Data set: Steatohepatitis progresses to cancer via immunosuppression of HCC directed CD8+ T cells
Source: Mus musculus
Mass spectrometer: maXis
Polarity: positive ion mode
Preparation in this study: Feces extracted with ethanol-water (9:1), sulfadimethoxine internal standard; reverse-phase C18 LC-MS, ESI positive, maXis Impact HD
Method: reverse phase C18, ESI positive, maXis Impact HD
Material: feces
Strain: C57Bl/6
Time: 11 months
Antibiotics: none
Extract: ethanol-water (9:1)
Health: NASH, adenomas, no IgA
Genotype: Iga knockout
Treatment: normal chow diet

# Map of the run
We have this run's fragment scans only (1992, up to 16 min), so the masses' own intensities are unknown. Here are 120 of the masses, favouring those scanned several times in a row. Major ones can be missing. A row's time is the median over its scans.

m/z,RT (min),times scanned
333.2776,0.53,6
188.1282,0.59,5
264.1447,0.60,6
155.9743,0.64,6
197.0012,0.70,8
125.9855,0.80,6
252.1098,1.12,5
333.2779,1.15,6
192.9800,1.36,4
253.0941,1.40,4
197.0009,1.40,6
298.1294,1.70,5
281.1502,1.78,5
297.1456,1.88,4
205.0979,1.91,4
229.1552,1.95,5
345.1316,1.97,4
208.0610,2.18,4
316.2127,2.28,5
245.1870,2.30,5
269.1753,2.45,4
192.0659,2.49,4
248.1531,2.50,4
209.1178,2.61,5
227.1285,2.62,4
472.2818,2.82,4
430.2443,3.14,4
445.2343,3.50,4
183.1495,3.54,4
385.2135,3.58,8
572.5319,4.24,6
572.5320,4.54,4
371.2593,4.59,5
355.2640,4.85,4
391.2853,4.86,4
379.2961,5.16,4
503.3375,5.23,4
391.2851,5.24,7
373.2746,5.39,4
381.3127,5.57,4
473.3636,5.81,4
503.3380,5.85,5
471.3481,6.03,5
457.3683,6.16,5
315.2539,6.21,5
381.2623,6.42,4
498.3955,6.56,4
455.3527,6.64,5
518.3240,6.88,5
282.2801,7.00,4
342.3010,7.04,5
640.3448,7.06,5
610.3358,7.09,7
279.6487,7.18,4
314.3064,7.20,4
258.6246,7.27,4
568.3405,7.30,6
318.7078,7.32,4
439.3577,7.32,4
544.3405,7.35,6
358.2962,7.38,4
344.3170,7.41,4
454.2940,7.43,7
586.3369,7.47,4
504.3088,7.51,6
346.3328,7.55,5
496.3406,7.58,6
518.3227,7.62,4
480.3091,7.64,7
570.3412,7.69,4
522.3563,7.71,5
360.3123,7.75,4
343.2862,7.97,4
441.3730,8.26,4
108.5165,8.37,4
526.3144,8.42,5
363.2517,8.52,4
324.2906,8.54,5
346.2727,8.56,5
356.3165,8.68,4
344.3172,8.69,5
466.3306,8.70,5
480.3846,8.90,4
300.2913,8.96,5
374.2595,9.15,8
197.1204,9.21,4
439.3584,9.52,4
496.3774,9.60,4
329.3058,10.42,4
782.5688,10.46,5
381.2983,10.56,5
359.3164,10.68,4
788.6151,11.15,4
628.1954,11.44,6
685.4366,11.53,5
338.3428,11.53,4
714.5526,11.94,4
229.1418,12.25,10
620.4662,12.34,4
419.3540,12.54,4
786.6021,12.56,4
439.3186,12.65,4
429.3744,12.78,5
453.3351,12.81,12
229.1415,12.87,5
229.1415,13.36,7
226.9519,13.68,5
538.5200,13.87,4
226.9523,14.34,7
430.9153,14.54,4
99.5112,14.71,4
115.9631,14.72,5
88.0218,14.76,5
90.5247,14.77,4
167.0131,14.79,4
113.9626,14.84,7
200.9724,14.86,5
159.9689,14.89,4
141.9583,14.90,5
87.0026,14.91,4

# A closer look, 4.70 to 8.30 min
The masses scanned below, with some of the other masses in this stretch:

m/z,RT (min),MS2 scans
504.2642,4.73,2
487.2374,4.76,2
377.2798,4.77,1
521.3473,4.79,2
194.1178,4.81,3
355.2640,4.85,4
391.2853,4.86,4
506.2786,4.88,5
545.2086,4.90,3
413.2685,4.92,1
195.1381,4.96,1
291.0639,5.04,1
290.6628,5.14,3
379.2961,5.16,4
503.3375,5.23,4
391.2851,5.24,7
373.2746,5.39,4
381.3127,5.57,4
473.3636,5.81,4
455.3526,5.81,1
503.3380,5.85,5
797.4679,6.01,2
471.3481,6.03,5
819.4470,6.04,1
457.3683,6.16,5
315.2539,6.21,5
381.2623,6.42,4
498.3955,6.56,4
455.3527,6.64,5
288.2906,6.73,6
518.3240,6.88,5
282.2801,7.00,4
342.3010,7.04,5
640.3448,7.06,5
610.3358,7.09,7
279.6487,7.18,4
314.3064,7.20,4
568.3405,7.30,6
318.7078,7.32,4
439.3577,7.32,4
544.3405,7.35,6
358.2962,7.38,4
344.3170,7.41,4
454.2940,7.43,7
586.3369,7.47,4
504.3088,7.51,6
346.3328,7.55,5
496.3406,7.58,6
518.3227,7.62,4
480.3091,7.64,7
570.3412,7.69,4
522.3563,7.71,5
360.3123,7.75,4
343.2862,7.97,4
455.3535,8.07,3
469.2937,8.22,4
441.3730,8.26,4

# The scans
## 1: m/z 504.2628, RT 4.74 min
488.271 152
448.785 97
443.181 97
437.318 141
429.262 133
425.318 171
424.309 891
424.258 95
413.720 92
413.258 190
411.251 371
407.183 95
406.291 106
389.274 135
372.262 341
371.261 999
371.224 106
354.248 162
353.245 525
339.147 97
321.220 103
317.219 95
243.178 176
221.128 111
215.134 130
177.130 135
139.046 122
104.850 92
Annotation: Ion formula probably C24H42NO8S+. Confidence 0.60.
Peaks: 177.130 C9H21OS+; 243.178 C14H27OS+; 321.220 C23H29O+; 371.261 C21H39O3S+; 389.274 C21H41O4S+; 424.309 C24H42NO5+ (SO3 lost)

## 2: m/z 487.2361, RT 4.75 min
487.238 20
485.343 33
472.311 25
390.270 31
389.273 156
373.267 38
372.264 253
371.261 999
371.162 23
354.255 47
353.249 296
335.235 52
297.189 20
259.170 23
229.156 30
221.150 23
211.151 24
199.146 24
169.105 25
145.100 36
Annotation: Ion formula probably C24H39O8S+. This scan alone may not settle the call. Confidence 0.78.
Peaks: 353.249 C21H37O2S+; 371.261 C21H39O3S+; 487.238 C24H39O8S+ (precursor)
Structure candidates for C24H38O8S [M+H]+, most likely first: CC(CCC(=O)O)C1CCC2C3C(OS(=O)(=O)O)CC4CC(=O)CCC4(C)C3CC(O)C12C 25%; not listed 75%

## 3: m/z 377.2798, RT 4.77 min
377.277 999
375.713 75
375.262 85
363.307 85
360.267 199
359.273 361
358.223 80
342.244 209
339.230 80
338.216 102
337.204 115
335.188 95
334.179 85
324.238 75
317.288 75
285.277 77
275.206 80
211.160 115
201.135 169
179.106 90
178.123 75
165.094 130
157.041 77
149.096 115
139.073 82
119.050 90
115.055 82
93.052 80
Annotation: Ion formula probably C22H37N2O3+. This scan alone may not settle the call.

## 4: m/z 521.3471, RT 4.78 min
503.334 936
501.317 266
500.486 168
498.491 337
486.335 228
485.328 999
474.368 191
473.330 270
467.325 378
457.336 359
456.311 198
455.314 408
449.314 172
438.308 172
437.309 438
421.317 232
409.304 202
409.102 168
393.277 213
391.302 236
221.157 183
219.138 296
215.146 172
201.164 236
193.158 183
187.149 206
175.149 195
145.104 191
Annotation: Ion formula probably C30H49O7+. Confidence 0.89.
Peaks: 175.149 C13H19+; 187.149 C14H19+; 193.158 C13H21O+; 201.164 C15H21+; 219.138 C14H19O2+; 393.277 C27H37O2+; 421.317 C22H45O7+; 437.309 C29H41O3+; 455.314 C29H43O4+; 457.336 C29H45O4+ (CH2O2 + H2O lost); 473.330 C29H45O5+ (CH4O2 lost); 485.328 C30H45O5+ (2 H2O lost); 503.334 C30H47O6+ (H2O lost)
Structure candidates for C30H48O7 [M+H]+, most likely first: Platicodigenin, CC1(C)CCC2(C(=O)O)C(O)CC3(C)C(=CCC4C5(C)CC(O)C(O)C(CO)(CO)C5CCC43C)C2C1 15%; CC1(C)CCC2(C(=O)O)CCC3(C)C(=CCC4C5(C)CC(O)C(O)C(CO)(CO)C5CCC43C)C2C1O 5%; trachelosperogenin B, CC1CCC2(C(=O)O)CCC3(C)C(=CCC4C5(C)CC(O)C(O)C(CO)(CO)C5CCC43C)C2C1(C)O 3%; not listed 77%

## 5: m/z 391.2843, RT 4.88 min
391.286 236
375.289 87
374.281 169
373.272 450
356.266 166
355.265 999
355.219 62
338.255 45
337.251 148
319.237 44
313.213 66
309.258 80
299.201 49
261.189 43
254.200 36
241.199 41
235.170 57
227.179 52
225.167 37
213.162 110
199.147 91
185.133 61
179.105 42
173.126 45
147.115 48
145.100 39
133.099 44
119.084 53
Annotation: Level 3: C24H38O4 | [M+H]+ | 3a,7k-chenodeoxy-cholic-acid or isomer | CC(CCC(=O)O)C1CCC2C3C(=O)CC4CC(O)CCC4(C)C3CCC12C The spectrum does not separate it from 12-Ketolithocholic acid (CC(CCC(=O)O)C1CCC2C3CCC4CC(O)CCC4(C)C3CC(=O)C12C).
Peaks: 199.147 C15H19+; 213.162 C16H21+; 227.179 C17H23+; 309.258 C23H33+; 337.251 C24H33O+ (3 H2O lost); 355.265 C24H35O2+ (2 H2O lost); 373.272 C24H37O3+ (H2O lost); 391.286 C24H39O4+ (precursor)

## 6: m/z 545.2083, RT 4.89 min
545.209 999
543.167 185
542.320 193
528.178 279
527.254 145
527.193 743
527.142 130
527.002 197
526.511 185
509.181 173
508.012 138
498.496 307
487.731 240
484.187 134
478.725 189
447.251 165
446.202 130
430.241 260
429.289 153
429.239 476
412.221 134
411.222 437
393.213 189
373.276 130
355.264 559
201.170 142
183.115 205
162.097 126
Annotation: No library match. No formula scored well. Neutral losses: NH3 to 528.178.

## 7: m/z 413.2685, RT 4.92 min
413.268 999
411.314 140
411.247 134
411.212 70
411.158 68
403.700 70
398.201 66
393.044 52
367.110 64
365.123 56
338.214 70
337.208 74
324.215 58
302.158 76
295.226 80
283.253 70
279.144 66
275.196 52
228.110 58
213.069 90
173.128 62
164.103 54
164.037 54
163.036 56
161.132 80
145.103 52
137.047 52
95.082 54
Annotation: Appears at about the same time as scan 5, and together they fit one molecule, C24H38O4, as [M+H]+ there and [M+Na]+ here. So this ion is probably C24H38NaO4+.

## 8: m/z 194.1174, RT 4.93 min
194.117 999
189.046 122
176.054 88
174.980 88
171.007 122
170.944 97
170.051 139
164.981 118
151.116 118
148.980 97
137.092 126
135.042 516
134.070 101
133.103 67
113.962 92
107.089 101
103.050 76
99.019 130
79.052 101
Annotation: The ion is C11H16NO2+. This scan alone may not settle the call. Much of the strong signal is not assigned to this ion.

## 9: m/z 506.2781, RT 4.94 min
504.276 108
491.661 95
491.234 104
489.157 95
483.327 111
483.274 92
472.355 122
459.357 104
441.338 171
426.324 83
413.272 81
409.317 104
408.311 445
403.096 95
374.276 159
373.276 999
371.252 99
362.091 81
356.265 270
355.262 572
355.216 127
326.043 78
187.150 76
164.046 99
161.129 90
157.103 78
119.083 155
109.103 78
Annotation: Ion formula probably C24H44NO8S+. Confidence 0.65.
Peaks: 109.103 C8H13+; 157.103 C12H13+; 355.216 C16H35O6S+; 373.276 C21H41O3S+; 374.276 C20H40NO3S+; 408.311 C24H42NO4+ (H2O4S lost); 413.272 C23H41O4S+ (CH3NO4 lost); 426.324 C24H44NO5+ (SO3 lost)

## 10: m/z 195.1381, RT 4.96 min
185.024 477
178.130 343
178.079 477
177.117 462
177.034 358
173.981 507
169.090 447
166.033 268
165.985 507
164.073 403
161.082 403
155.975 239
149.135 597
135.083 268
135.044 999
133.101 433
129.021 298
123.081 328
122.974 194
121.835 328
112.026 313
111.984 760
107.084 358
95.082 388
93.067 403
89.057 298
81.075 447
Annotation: Ion formula probably C12H19O2+.

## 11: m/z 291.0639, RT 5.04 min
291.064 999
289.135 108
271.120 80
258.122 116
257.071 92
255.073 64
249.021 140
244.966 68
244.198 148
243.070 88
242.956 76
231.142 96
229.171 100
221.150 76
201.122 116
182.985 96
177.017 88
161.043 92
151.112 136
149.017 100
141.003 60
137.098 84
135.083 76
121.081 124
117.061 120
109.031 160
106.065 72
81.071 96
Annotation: The ion is C16H12NaO4+. This ion alone may not settle the call. Much of the strong signal is not assigned to this ion.

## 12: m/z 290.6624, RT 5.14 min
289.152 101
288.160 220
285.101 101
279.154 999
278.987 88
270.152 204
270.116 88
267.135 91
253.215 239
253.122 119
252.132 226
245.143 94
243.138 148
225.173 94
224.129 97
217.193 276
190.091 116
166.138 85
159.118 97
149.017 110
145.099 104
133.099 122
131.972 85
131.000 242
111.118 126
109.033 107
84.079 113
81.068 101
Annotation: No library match. No formula scored well.

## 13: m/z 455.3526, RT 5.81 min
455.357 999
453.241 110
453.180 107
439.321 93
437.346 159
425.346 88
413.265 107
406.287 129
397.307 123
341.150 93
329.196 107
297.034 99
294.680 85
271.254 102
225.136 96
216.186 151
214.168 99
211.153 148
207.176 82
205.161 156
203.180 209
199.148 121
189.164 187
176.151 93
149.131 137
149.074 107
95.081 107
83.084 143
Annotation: The ion is C30H47O3+.

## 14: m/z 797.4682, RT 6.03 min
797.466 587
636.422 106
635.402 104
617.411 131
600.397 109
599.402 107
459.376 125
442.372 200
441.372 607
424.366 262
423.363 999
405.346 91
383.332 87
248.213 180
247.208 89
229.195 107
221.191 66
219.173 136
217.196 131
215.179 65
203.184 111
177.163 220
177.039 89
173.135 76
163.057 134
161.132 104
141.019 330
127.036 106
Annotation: Tentatively Soyasaponin III, CC1(C)CC(O)C2(C)CCC3(C)C(=CCC4C5(C)CCC(OC6OC(C(=O)O)C(O)C(O)C6OC6OC(CO)C(O)C(O)C6O)C(C)(CO)C5CCC43C)C2C1 or a related isomer (C42H68O14, [M+H]+). Confidence 0.64.
Peaks: 141.019 C6H5O4+; 161.132 C12H17+; 177.039 C6H9O6+; 177.163 C13H21+; 215.179 C16H23+; 217.196 C16H25+; 219.173 C15H23O+; 221.191 C15H25O+; 229.195 C17H25+; 383.332 C27H43O+; 423.363 C30H47O+; 441.372 C30H49O2+; 599.402 C29H59O12+; 635.402 C32H59O12+; 797.466 C42H69O14+ (precursor)

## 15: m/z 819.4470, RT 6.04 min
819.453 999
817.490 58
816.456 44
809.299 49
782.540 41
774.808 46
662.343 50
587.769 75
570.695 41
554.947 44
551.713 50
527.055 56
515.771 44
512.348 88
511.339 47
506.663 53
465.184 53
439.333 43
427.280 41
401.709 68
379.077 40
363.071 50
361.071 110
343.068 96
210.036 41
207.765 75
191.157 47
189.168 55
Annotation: Comes out with scan 14, and the two masses fit one molecule, C42H68O14, as [M+H]+ there and [M+Na]+ here. So this ion is probably C42H68NaO14+.

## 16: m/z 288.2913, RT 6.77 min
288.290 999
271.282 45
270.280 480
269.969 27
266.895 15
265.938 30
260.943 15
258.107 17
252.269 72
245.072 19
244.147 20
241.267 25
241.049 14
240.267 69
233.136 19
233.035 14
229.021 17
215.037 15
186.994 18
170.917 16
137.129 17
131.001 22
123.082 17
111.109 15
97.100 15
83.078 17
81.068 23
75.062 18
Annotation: Ion formula probably C17H38NO2+. Confidence 0.67.
Peaks: 81.068 C6H9+; 240.267 C16H34N+ (CH4O2 lost); 252.269 C17H34N+ (2 H2O lost); 270.280 C17H36NO+ (H2O lost); 288.290 C17H38NO2+ (precursor)

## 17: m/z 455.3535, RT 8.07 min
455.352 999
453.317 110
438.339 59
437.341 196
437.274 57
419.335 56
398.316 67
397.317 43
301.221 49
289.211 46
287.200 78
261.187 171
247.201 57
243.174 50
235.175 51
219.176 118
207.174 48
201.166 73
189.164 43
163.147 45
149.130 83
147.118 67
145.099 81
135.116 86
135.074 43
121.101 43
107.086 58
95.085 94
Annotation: The ion is C30H47O3+. Confidence 0.90.
Peaks: 95.085 C7H11+; 107.086 C8H11+; 121.101 C9H13+; 135.116 C10H15+; 147.118 C11H15+; 163.147 C12H19+; 189.164 C14H21+; 207.174 C14H23O+; 219.176 C15H23O+; 243.174 C17H23O+; 261.187 C17H25O2+; 287.200 C19H27O2+; 437.341 C30H45O2+ (H2O lost); 455.352 C30H47O3+ (precursor)

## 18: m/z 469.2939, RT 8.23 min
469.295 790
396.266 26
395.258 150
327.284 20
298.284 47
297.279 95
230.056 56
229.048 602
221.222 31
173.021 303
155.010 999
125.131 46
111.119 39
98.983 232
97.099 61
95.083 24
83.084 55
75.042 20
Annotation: [M+H]+ of LPG O-16:1, C22H45O8P. Confidence 0.93.
Peaks: 83.084 C6H11+; 98.983 H4O4P+; 125.131 C9H17+; 155.010 C3H8O5P+; 173.021 C3H10O6P+; 297.279 C19H37O2+; 395.258 C19H40O6P+ (C3H6O2 lost); 469.295 C22H46O8P+ (precursor)

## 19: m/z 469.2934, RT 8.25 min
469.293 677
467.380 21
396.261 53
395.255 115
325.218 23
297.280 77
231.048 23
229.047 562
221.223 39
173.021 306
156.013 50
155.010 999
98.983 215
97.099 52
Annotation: [M+H]+ of LPG O-16:1, C22H45O8P. Confidence 0.93.
Peaks: 98.983 H4O4P+; 155.010 C3H8O5P+; 173.021 C3H10O6P+; 297.280 C19H37O2+; 395.255 C19H40O6P+ (C3H6O2 lost); 469.293 C22H46O8P+ (precursor)

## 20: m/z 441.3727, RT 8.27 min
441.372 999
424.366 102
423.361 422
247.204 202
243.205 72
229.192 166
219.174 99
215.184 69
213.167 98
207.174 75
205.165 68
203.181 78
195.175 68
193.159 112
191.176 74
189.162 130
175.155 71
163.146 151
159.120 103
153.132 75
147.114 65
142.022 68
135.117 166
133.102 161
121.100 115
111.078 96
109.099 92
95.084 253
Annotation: The ion is C30H49O2+. Confidence 0.99.
Peaks: 95.084 C7H11+; 121.100 C9H13+; 133.102 C10H13+; 135.117 C10H15+; 189.162 C14H21+; 193.159 C13H21O+; 195.175 C13H23O+; 203.181 C15H23+; 207.174 C14H23O+; 219.174 C15H23O+; 247.204 C17H27O+; 423.361 C30H47O+ (H2O lost); 441.372 C30H49O2+ (precursor)

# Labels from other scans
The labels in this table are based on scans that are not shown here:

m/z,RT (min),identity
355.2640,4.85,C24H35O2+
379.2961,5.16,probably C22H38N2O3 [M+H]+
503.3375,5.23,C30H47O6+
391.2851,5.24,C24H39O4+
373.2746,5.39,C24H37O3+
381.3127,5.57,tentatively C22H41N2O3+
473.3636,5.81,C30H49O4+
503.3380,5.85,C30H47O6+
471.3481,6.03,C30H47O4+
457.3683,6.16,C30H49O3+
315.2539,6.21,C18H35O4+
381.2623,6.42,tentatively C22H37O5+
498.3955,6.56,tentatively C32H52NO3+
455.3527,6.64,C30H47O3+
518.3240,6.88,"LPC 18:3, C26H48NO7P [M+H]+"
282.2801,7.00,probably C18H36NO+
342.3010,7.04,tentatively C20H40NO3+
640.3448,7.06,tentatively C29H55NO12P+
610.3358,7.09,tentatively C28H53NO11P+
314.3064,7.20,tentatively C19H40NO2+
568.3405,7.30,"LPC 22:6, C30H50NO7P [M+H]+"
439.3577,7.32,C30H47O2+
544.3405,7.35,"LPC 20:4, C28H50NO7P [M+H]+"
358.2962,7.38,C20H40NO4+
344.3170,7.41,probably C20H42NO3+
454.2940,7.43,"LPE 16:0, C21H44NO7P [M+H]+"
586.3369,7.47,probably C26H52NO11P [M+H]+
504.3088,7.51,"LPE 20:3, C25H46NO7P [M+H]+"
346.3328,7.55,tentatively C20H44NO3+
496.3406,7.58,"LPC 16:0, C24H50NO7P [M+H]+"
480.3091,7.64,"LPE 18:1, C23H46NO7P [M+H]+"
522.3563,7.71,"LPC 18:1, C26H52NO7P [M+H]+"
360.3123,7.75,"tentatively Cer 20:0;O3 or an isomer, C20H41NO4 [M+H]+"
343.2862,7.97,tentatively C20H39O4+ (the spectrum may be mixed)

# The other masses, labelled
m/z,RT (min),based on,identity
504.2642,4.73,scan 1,tentatively C24H42NO8S+
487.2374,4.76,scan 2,tentatively C24H39O8S+
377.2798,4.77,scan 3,tentatively C22H37N2O3+
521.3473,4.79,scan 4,tentatively C30H49O7+
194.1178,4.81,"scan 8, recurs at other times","probably C11H16NO2+ (the spectrum may be mixed) (perhaps background, or a peak's tail)"
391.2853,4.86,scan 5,"tentatively 3a,7k-chenodeoxy-cholic-acid or an isomer, C24H38O4 [M+H]+"
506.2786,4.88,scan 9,tentatively C24H44NO8S+
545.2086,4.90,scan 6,unassigned
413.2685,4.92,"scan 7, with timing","probably [M+Na]+ of the molecule that gives 391.2853 (tentatively 3a,7k-chenodeoxy-cholic-acid or an isomer)"
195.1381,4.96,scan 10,tentatively C12H19O2+
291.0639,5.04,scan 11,probably C16H12NaO4+ (the spectrum may be mixed)
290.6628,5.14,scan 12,unassigned
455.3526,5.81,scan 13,probably C30H47O3+
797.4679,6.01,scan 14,"tentatively Soyasaponin III or an isomer, C42H68O14 [M+H]+"
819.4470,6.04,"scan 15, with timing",probably [M+Na]+ of the molecule that gives 797.4679 (tentatively Soyasaponin III or an isomer)
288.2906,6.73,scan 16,tentatively C17H38NO2+
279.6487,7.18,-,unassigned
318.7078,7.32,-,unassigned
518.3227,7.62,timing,probably [M+Na]+ of the molecule that gives 496.3406 (LPC 16:0)
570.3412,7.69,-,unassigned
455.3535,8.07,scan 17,C30H47O3+
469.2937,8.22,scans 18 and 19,"LPG O-16:1, C22H45O8P [M+H]+"
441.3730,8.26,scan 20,C30H49O2+

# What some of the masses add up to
- At 4.86 min, 2 masses probably come from one molecule, tentatively 3a,7k-chenodeoxy-cholic-acid or an isomer (C24H38O4): 391.2853 [M+H]+ and 413.2685 [M+Na]+.
- At 6.01 min, 2 masses probably come from one molecule, tentatively Soyasaponin III or an isomer (C42H68O14): 797.4679 [M+H]+ and 819.4470 [M+Na]+.
- At 7.58 min, 2 masses probably come from one molecule, LPC 16:0 (C24H50NO7P): 496.3406 [M+H]+ and 518.3227 [M+Na]+.